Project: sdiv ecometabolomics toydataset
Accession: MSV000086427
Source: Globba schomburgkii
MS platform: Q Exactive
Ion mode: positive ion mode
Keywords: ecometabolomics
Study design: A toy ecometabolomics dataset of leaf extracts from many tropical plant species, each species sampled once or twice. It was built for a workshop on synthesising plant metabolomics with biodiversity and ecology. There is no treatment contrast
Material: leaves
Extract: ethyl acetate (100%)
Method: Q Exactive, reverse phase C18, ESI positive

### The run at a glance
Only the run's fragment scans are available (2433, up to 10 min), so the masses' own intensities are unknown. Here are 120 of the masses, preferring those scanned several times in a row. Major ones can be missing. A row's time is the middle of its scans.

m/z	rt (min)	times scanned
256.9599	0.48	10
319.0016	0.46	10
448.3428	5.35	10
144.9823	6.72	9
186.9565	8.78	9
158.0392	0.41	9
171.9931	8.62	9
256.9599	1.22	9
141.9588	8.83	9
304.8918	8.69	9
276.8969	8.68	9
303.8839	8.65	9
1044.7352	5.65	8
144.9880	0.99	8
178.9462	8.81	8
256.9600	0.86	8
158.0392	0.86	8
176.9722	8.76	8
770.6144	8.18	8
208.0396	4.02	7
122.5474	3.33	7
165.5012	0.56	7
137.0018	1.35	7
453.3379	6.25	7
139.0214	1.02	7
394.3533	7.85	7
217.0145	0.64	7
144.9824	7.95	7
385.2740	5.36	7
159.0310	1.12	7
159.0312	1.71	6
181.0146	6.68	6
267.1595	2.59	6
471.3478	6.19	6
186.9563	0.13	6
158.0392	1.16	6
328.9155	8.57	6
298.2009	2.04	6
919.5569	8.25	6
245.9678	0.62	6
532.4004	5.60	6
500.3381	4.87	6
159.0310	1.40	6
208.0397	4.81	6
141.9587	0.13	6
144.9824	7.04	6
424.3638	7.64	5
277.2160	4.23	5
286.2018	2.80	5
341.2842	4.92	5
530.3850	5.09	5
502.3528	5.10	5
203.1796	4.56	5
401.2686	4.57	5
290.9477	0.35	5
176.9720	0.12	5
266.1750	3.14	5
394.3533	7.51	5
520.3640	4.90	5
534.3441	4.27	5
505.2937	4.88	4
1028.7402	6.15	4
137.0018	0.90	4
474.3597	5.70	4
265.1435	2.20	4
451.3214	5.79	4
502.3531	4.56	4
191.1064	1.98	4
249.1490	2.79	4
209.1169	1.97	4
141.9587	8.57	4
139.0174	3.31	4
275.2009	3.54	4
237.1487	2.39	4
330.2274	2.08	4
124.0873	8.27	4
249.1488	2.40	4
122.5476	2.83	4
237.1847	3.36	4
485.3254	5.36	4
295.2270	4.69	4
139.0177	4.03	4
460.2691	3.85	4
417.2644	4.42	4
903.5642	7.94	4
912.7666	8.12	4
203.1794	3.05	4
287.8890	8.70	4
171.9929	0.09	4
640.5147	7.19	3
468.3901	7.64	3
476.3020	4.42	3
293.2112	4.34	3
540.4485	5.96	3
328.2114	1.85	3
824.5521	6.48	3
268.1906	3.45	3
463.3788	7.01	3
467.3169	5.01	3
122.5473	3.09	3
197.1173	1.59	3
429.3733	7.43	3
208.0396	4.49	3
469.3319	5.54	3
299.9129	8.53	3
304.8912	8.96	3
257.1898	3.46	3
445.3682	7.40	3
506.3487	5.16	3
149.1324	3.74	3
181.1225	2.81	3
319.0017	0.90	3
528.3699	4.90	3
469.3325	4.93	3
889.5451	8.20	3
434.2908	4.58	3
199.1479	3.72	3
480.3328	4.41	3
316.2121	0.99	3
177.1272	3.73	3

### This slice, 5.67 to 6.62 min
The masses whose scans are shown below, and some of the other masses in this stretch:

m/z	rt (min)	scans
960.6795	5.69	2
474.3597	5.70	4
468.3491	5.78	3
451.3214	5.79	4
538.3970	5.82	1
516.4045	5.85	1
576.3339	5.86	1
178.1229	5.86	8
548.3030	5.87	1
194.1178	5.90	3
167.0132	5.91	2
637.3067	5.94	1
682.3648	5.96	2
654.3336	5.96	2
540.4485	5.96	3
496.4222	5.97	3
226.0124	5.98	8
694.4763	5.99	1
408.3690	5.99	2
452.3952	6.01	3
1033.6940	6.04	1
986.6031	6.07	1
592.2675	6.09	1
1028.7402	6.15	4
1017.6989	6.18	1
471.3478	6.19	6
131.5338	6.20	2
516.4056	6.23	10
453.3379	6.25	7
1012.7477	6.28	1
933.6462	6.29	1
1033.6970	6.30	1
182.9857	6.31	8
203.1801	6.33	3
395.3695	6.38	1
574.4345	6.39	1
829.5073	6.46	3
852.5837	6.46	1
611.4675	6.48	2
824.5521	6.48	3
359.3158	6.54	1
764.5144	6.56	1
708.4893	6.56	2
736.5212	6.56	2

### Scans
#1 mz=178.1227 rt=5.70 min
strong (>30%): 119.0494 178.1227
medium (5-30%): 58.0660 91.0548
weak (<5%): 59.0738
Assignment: The ion is C11H16NO+. Likely class: Benzene and substituted derivatives.
Candidates for C11H16NO [M]+, with the chance of each: (3-formylphenyl)methyl-trimethylazanium, C[N+](C)(C)Cc1cccc(C=O)c1 0.34 | (2-formylphenyl)methyl-trimethylazanium, C[N+](C)(C)Cc1ccccc1C=O 0.27 | trimethyl(phenacyl)azanium, C[N+](C)(C)CC(=O)c1ccccc1 0.16 | (4-formylphenyl)methyl-trimethylazanium, C[N+](C)(C)Cc1ccc(C=O)cc1 0.04 | not listed 0.19
Peak assignments: 58.0660 C3H8N+ | 91.0548 C7H7+ (C4H9NO lost) | 119.0494 C8H7O+ (C3H9N lost) | 178.1227 C11H16NO+ (precursor)

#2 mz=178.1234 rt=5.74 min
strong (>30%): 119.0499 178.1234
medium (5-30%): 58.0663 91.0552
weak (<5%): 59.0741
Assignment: The ion is C11H16NO+.
Candidates for C11H16NO [M]+, with the chance of each: (3-formylphenyl)methyl-trimethylazanium, C[N+](C)(C)Cc1cccc(C=O)c1 0.34 | (2-formylphenyl)methyl-trimethylazanium, C[N+](C)(C)Cc1ccccc1C=O 0.27 | trimethyl(phenacyl)azanium, C[N+](C)(C)CC(=O)c1ccccc1 0.16 | (4-formylphenyl)methyl-trimethylazanium, C[N+](C)(C)Cc1ccc(C=O)cc1 0.04 | not listed 0.19
Peak assignments: 58.0663 C3H8N+ | 91.0552 C7H7+ (C4H9NO lost) | 119.0499 C8H7O+ (C3H9N lost) | 178.1234 C11H16NO+ (precursor)

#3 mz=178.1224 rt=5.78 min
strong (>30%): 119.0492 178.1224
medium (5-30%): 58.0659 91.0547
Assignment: The ion is C11H16NO+.
Candidates for C11H16NO [M]+, with the chance of each: (3-formylphenyl)methyl-trimethylazanium, C[N+](C)(C)Cc1cccc(C=O)c1 0.34 | (2-formylphenyl)methyl-trimethylazanium, C[N+](C)(C)Cc1ccccc1C=O 0.27 | trimethyl(phenacyl)azanium, C[N+](C)(C)CC(=O)c1ccccc1 0.16 | (4-formylphenyl)methyl-trimethylazanium, C[N+](C)(C)Cc1ccc(C=O)cc1 0.04 | not listed 0.19
Peak assignments: 58.0659 C3H8N+ | 91.0547 C7H7+ (C4H9NO lost) | 119.0492 C8H7O+ (C3H9N lost) | 178.1224 C11H16NO+ (precursor)

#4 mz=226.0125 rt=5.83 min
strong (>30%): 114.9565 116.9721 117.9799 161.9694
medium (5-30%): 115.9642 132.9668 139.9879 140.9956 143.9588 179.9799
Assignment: Reads as inorganic or metal-containing ion.

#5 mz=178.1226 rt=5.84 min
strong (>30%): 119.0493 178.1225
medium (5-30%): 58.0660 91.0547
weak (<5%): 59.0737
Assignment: The ion is C11H16NO+.
Candidates for C11H16NO [M]+, with the chance of each: (3-formylphenyl)methyl-trimethylazanium, C[N+](C)(C)Cc1cccc(C=O)c1 0.34 | (2-formylphenyl)methyl-trimethylazanium, C[N+](C)(C)Cc1ccccc1C=O 0.27 | trimethyl(phenacyl)azanium, C[N+](C)(C)CC(=O)c1ccccc1 0.16 | (4-formylphenyl)methyl-trimethylazanium, C[N+](C)(C)Cc1ccc(C=O)cc1 0.04 | not listed 0.19
Peak assignments: 58.0660 C3H8N+ | 91.0547 C7H7+ (C4H9NO lost) | 119.0493 C8H7O+ (C3H9N lost) | 178.1225 C11H16NO+ (precursor)

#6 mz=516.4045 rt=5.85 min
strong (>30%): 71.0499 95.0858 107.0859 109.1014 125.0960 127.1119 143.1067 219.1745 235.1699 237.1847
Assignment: Tentative composition C32H54NO4+.
Peak assignments: 71.0499 C4H7O+ | 95.0858 C7H11+ | 107.0859 C8H11+ | 109.1014 C8H13+ | 125.0960 C8H13O+ | 127.1119 C8H15O+ | 143.1067 C8H15O2+ | 219.1745 C15H23O+ | 235.1699 C15H23O2+ | 237.1847 C15H25O2+

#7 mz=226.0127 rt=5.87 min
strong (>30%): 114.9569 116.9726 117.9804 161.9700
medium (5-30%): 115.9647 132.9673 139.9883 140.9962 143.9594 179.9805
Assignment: Reads as inorganic or metal-containing ion.

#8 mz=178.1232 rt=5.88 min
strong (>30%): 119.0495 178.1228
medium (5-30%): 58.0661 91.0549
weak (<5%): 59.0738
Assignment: The ion is C11H16NO+.
Candidates for C11H16NO [M]+, with the chance of each: (3-formylphenyl)methyl-trimethylazanium, C[N+](C)(C)Cc1cccc(C=O)c1 0.34 | (2-formylphenyl)methyl-trimethylazanium, C[N+](C)(C)Cc1ccccc1C=O 0.27 | trimethyl(phenacyl)azanium, C[N+](C)(C)CC(=O)c1ccccc1 0.16 | (4-formylphenyl)methyl-trimethylazanium, C[N+](C)(C)Cc1ccc(C=O)cc1 0.04 | not listed 0.19
Peak assignments: 58.0661 C3H8N+ | 91.0549 C7H7+ (C4H9NO lost) | 119.0495 C8H7O+ (C3H9N lost) | 178.1228 C11H16NO+ (precursor)

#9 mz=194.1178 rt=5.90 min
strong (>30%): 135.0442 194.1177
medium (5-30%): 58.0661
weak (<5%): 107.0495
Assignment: C11H16NO2+; most likely C11H16NO2 as [M]+. No structure assigned.
Candidates for C11H16NO2 [M]+, with the chance of each: (4-carboxyphenyl)methyl-trimethylazanium, C[N+](C)(C)Cc1ccc(C(=O)O)cc1 0.57 | (3-carboxyphenyl)methyl-trimethylazanium, C[N+](C)(C)Cc1cccc(C(=O)O)c1 0.06 | not listed 0.37
Peak assignments: 58.0661 C3H8N+ | 107.0495 C7H7O+ (C4H9NO lost) | 135.0442 C8H7O2+ (C3H9N lost) | 194.1177 C11H16NO2+ (precursor)

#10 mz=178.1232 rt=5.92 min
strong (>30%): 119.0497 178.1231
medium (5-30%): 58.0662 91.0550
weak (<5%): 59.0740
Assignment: The ion is C11H16NO+. Likely class: Benzene and substituted derivatives.
Candidates for C11H16NO [M]+, with the chance of each: (3-formylphenyl)methyl-trimethylazanium, C[N+](C)(C)Cc1cccc(C=O)c1 0.34 | (2-formylphenyl)methyl-trimethylazanium, C[N+](C)(C)Cc1ccccc1C=O 0.27 | trimethyl(phenacyl)azanium, C[N+](C)(C)CC(=O)c1ccccc1 0.16 | (4-formylphenyl)methyl-trimethylazanium, C[N+](C)(C)Cc1ccc(C=O)cc1 0.04 | not listed 0.19
Peak assignments: 58.0662 C3H8N+ | 91.0550 C7H7+ (C4H9NO lost) | 119.0497 C8H7O+ (C3H9N lost) | 178.1231 C11H16NO+ (precursor)

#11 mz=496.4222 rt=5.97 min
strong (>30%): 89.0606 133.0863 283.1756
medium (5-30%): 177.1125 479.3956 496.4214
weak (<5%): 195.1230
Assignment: C26H58NO7+; most likely C26H54O7 as [M+NH4]+. No structure assigned. Likely class: Organooxygen compounds.
Peak assignments: 283.1756 C12H27O7+ | 479.3956 C26H55O7+ (NH3 lost) | 496.4214 C26H58NO7+ (precursor)

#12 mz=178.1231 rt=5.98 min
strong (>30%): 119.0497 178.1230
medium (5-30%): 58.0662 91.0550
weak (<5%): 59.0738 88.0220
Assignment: The ion is C11H16NO+. Likely class: Benzene and substituted derivatives.
Candidates for C11H16NO [M]+, with the chance of each: (3-formylphenyl)methyl-trimethylazanium, C[N+](C)(C)Cc1cccc(C=O)c1 0.34 | (2-formylphenyl)methyl-trimethylazanium, C[N+](C)(C)Cc1ccccc1C=O 0.27 | trimethyl(phenacyl)azanium, C[N+](C)(C)CC(=O)c1ccccc1 0.16 | (4-formylphenyl)methyl-trimethylazanium, C[N+](C)(C)Cc1ccc(C=O)cc1 0.04 | not listed 0.19
Peak assignments: 58.0662 C3H8N+ | 91.0550 C7H7+ (C4H9NO lost) | 119.0497 C8H7O+ (C3H9N lost) | 178.1230 C11H16NO+ (precursor)

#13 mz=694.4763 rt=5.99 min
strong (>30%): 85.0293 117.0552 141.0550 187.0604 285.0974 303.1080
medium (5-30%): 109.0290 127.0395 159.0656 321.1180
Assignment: Low-mass fragments fit 117.0552 C5H9O3+, 85.0293 C4H5O2+. Formula: undetermined. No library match.

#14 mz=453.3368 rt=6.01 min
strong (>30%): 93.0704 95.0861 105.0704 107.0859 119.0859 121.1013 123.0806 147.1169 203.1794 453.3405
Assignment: The ion is C30H45O3+.
Peak assignments: 93.0704 C7H9+ | 95.0861 C7H11+ | 105.0704 C8H9+ | 107.0859 C8H11+ | 119.0859 C9H11+ | 121.1013 C9H13+ | 123.0806 C8H11O+ | 147.1169 C11H15+ | 203.1794 C15H23+ | 453.3405 C30H45O3+ (precursor)

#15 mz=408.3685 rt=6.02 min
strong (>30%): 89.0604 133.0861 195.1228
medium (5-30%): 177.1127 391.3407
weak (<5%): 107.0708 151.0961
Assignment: Tentatively 2-[2-[2-(2-tetradecoxyethoxy)ethoxy]ethoxy]ethanol, CCCCCCCCCCCCCCOCCOCCOCCOCCO or a related isomer (C22H46O5, [M+NH4]+).
Peak assignments: 195.1228 C8H19O5+ | 391.3407 C22H47O5+ (NH3 lost)

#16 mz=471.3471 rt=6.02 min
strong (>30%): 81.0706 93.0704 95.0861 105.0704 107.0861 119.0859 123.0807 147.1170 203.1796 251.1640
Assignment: C30H47O4+; most likely C30H46O4 as [M+H]+. No structure assigned. Likely class: Prenol lipids.
Peak assignments: 81.0706 C6H9+ | 93.0704 C7H9+ | 95.0861 C7H11+ | 105.0704 C8H9+ | 107.0861 C8H11+ | 119.0859 C9H11+ | 123.0807 C8H11O+ | 147.1170 C11H15+ | 203.1796 C15H23+ | 251.1640 C15H23O3+

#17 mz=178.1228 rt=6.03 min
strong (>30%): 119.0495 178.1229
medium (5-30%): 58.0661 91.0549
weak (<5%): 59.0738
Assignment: The ion is C11H16NO+.
Candidates for C11H16NO [M]+, with the chance of each: (3-formylphenyl)methyl-trimethylazanium, C[N+](C)(C)Cc1cccc(C=O)c1 0.34 | (2-formylphenyl)methyl-trimethylazanium, C[N+](C)(C)Cc1ccccc1C=O 0.27 | trimethyl(phenacyl)azanium, C[N+](C)(C)CC(=O)c1ccccc1 0.16 | (4-formylphenyl)methyl-trimethylazanium, C[N+](C)(C)Cc1ccc(C=O)cc1 0.04 | not listed 0.19
Peak assignments: 58.0661 C3H8N+ | 91.0549 C7H7+ (C4H9NO lost) | 119.0495 C8H7O+ (C3H9N lost) | 178.1229 C11H16NO+ (precursor)

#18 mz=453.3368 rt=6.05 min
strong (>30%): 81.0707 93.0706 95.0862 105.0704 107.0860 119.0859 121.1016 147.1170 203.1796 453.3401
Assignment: Comes out with scan 16, and the two masses fit one molecule, C30H46O4, as [M+H]+ there and [M+H-H2O]+ here. So this ion is probably C30H45O3+.
Peak assignments: 81.0707 C6H9+ | 93.0706 C7H9+ | 95.0862 C7H11+ | 105.0704 C8H9+ | 107.0860 C8H11+ | 119.0859 C9H11+ | 121.1016 C9H13+ | 147.1170 C11H15+ | 203.1796 C15H23+ | 453.3401 C30H45O3+ (precursor)

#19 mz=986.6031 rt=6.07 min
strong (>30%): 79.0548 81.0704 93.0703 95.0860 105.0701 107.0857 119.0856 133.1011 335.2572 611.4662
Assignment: Low-mass fragments fit 133.1011 C10H13+, 119.0856 C9H11+, 107.0857 C8H11+, 105.0701 C8H9+, 95.0860 C7H11+, 93.0703 C7H9+, 81.0704 C6H9+, 79.0548 C6H7+. Formula: undetermined. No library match.

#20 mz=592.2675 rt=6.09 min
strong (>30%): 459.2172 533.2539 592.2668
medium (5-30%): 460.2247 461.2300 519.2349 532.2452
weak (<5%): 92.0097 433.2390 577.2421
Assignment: Mass differences fit C2H4O2 to 532.2452, C5H8O4 to 460.2247. Formula: undetermined. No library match.

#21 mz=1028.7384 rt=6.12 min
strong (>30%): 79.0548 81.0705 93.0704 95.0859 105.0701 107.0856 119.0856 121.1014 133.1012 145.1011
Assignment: Low-mass fragments fit 145.1011 C11H13+, 133.1012 C10H13+, 121.1014 C9H13+, 119.0856 C9H11+, 107.0856 C8H11+, 105.0701 C8H9+, 95.0859 C7H11+, 93.0704 C7H9+, 81.0705 C6H9+, 79.0548 C6H7+. Formula: undetermined. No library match.

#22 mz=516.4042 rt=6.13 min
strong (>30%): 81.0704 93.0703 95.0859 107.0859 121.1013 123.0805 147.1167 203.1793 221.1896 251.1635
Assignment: C32H54NO4+; most likely C32H50O4 as [M+NH4]+. No structure assigned.
Peak assignments: 81.0704 C6H9+ | 93.0703 C7H9+ | 95.0859 C7H11+ | 107.0859 C8H11+ | 121.1013 C9H13+ | 123.0805 C8H11O+ | 147.1167 C11H15+ | 203.1793 C15H23+ | 221.1896 C15H25O+ | 251.1635 C15H23O3+

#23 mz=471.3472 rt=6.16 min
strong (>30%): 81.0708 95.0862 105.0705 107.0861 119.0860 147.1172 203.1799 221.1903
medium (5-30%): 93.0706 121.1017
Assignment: C30H47O4+; most likely C30H46O4 as [M+H]+. No structure assigned.
Peak assignments: 81.0708 C6H9+ | 93.0706 C7H9+ | 95.0862 C7H11+ | 105.0705 C8H9+ | 107.0861 C8H11+ | 119.0860 C9H11+ | 121.1017 C9H13+ | 147.1172 C11H15+ | 203.1799 C15H23+ | 221.1903 C15H25O+

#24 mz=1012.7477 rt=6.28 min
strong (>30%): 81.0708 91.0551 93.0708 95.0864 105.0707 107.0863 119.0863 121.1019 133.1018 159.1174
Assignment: Low-mass fragments fit 159.1174 C12H15+, 133.1018 C10H13+, 121.1019 C9H13+, 119.0863 C9H11+, 107.0863 C8H11+, 105.0707 C8H9+, 95.0864 C7H11+, 93.0708 C7H9+, 91.0551 C7H7+, 81.0708 C6H9+. Formula: undetermined. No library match.

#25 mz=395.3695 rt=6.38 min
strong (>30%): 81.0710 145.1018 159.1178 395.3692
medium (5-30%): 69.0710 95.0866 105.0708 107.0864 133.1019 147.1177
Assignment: C29H47+; most likely C29H50O2 as [M+H-2H2O]+. No structure assigned. Likely class: Steroids and steroid derivatives.
Peak assignments: 69.0710 C5H9+ | 81.0710 C6H9+ | 95.0866 C7H11+ | 105.0708 C8H9+ | 107.0864 C8H11+ | 133.1019 C10H13+ | 145.1018 C11H13+ | 147.1177 C11H15+ | 159.1178 C12H15+ | 395.3692 C29H47+ (precursor)

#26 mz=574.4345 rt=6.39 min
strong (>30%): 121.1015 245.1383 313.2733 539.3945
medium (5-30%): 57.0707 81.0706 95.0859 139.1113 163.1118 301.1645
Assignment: Tentative composition C31H60NO8+.
Peak assignments: 57.0707 C4H9+ | 81.0706 C6H9+ | 95.0859 C7H11+ | 121.1015 C9H13+ | 139.1113 C9H15O+ | 163.1118 C11H15O+ | 245.1383 C12H21O5+ | 301.1645 C15H25O6+ | 313.2733 C19H37O3+ | 539.3945 C31H55O7+ (H2O + NH3 lost)

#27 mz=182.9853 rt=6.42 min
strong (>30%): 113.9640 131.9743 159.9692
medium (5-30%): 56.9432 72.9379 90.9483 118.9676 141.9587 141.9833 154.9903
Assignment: Reads as inorganic or metal-containing ion.

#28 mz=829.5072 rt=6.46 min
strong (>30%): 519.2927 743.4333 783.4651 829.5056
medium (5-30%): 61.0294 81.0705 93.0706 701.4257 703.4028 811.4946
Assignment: Mass differences fit H2O to 811.4946, C2H6O to 783.4651. Low-mass fragments fit 93.0706 C7H9+, 81.0705 C6H9+, 61.0294 C2H5O2+. Formula: undetermined. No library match.

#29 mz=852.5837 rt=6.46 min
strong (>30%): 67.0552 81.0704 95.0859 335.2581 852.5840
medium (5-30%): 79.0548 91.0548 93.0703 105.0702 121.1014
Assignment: Low-mass fragments fit 121.1014 C9H13+, 105.0702 C8H9+, 95.0859 C7H11+, 93.0703 C7H9+, 91.0548 C7H7+, 81.0704 C6H9+, 79.0548 C6H7+, 67.0552 C5H7+. Formula: undetermined. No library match.

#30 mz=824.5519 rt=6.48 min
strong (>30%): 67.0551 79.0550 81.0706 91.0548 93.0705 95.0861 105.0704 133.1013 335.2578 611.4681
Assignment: Low-mass fragments fit 133.1013 C10H13+, 105.0704 C8H9+, 95.0861 C7H11+, 93.0705 C7H9+, 91.0548 C7H7+, 81.0706 C6H9+, 79.0550 C6H7+, 67.0551 C5H7+. Formula: undetermined. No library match.

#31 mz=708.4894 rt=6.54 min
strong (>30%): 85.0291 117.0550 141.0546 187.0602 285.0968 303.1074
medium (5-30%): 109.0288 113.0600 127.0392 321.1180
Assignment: Low-mass fragments fit 117.0550 C5H9O3+, 85.0291 C4H5O2+. Formula: undetermined. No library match.

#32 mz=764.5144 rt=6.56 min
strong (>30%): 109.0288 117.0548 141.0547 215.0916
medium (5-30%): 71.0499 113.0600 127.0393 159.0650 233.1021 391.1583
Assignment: Low-mass fragments fit 117.0548 C5H9O3+. Formula: undetermined. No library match.

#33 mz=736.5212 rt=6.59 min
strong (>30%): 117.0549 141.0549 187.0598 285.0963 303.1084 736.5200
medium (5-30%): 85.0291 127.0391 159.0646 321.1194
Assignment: Low-mass fragments fit 117.0549 C5H9O3+, 85.0291 C4H5O2+. Formula: undetermined. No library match.

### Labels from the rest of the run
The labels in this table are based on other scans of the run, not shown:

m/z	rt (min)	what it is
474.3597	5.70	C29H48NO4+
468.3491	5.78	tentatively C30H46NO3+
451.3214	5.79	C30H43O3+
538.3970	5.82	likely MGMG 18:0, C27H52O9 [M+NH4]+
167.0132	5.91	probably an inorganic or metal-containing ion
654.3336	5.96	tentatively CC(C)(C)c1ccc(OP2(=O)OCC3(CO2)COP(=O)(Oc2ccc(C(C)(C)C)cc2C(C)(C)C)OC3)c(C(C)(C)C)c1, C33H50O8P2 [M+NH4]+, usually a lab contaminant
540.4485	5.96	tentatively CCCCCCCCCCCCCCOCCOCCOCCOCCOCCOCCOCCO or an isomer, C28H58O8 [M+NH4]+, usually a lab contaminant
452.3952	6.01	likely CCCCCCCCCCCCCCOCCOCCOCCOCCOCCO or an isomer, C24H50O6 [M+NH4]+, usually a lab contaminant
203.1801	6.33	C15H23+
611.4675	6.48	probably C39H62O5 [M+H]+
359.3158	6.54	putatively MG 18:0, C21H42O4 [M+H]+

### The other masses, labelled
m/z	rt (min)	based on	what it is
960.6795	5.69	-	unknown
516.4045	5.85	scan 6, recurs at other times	tentatively C32H54NO4+ (perhaps background, or a peak's tail)
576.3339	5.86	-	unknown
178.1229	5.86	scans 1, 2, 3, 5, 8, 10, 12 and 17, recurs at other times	C11H16NO+ (perhaps background, or a peak's tail)
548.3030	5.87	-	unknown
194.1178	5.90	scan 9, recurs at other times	probably C11H16NO2 [M]+ (perhaps background, or a peak's tail)
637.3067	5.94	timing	probably [M+H]+ of the molecule that gives 654.3336 (C33H50O8P2), usually a lab contaminant
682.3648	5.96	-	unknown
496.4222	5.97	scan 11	probably C26H54O7 [M+NH4]+
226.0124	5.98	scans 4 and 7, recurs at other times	probably an inorganic or metal-containing ion (perhaps background, or a peak's tail)
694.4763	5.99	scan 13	unknown
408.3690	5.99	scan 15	tentatively 2-[2-[2-(2-tetradecoxyethoxy)ethoxy]ethoxy]ethanol or an isomer, C22H46O5 [M+NH4]+, usually a lab contaminant
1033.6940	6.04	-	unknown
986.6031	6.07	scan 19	unknown
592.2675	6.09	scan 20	unknown
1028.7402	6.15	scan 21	unknown
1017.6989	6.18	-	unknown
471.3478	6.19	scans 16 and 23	probably C30H46O4 [M+H]+
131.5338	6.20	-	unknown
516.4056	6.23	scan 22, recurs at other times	probably C32H50O4 [M+NH4]+ (perhaps background, or a peak's tail)
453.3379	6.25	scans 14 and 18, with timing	probably [M+H-H2O]+ of the molecule that gives 471.3478 (C30H46O4)
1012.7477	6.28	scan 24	unknown
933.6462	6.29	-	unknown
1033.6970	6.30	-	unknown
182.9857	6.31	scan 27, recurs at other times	probably an inorganic or metal-containing ion (perhaps background, or a peak's tail)
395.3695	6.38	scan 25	probably C29H50O2 [M+H-2H2O]+
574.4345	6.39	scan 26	tentatively C31H60NO8+
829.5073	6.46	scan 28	unknown
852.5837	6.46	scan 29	unknown
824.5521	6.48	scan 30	unknown
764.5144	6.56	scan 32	unknown
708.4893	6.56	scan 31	unknown
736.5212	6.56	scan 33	unknown

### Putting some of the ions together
- At 5.96 min, 2 masses probably come from one molecule, tentatively CC(C)(C)c1ccc(OP2(=O)OCC3(CO2)COP(=O)(Oc2ccc(C(C)(C)C)cc2C(C)(C)C)OC3)c(C(C)(C)C)c1 (C33H50O8P2), usually a lab contaminant: 654.3336 [M+NH4]+ and 637.3067 [M+H]+.
- At 6.19 min, 2 masses probably come from one molecule, C30H46O4: 471.3478 [M+H]+ and 453.3379 [M+H-H2O]+.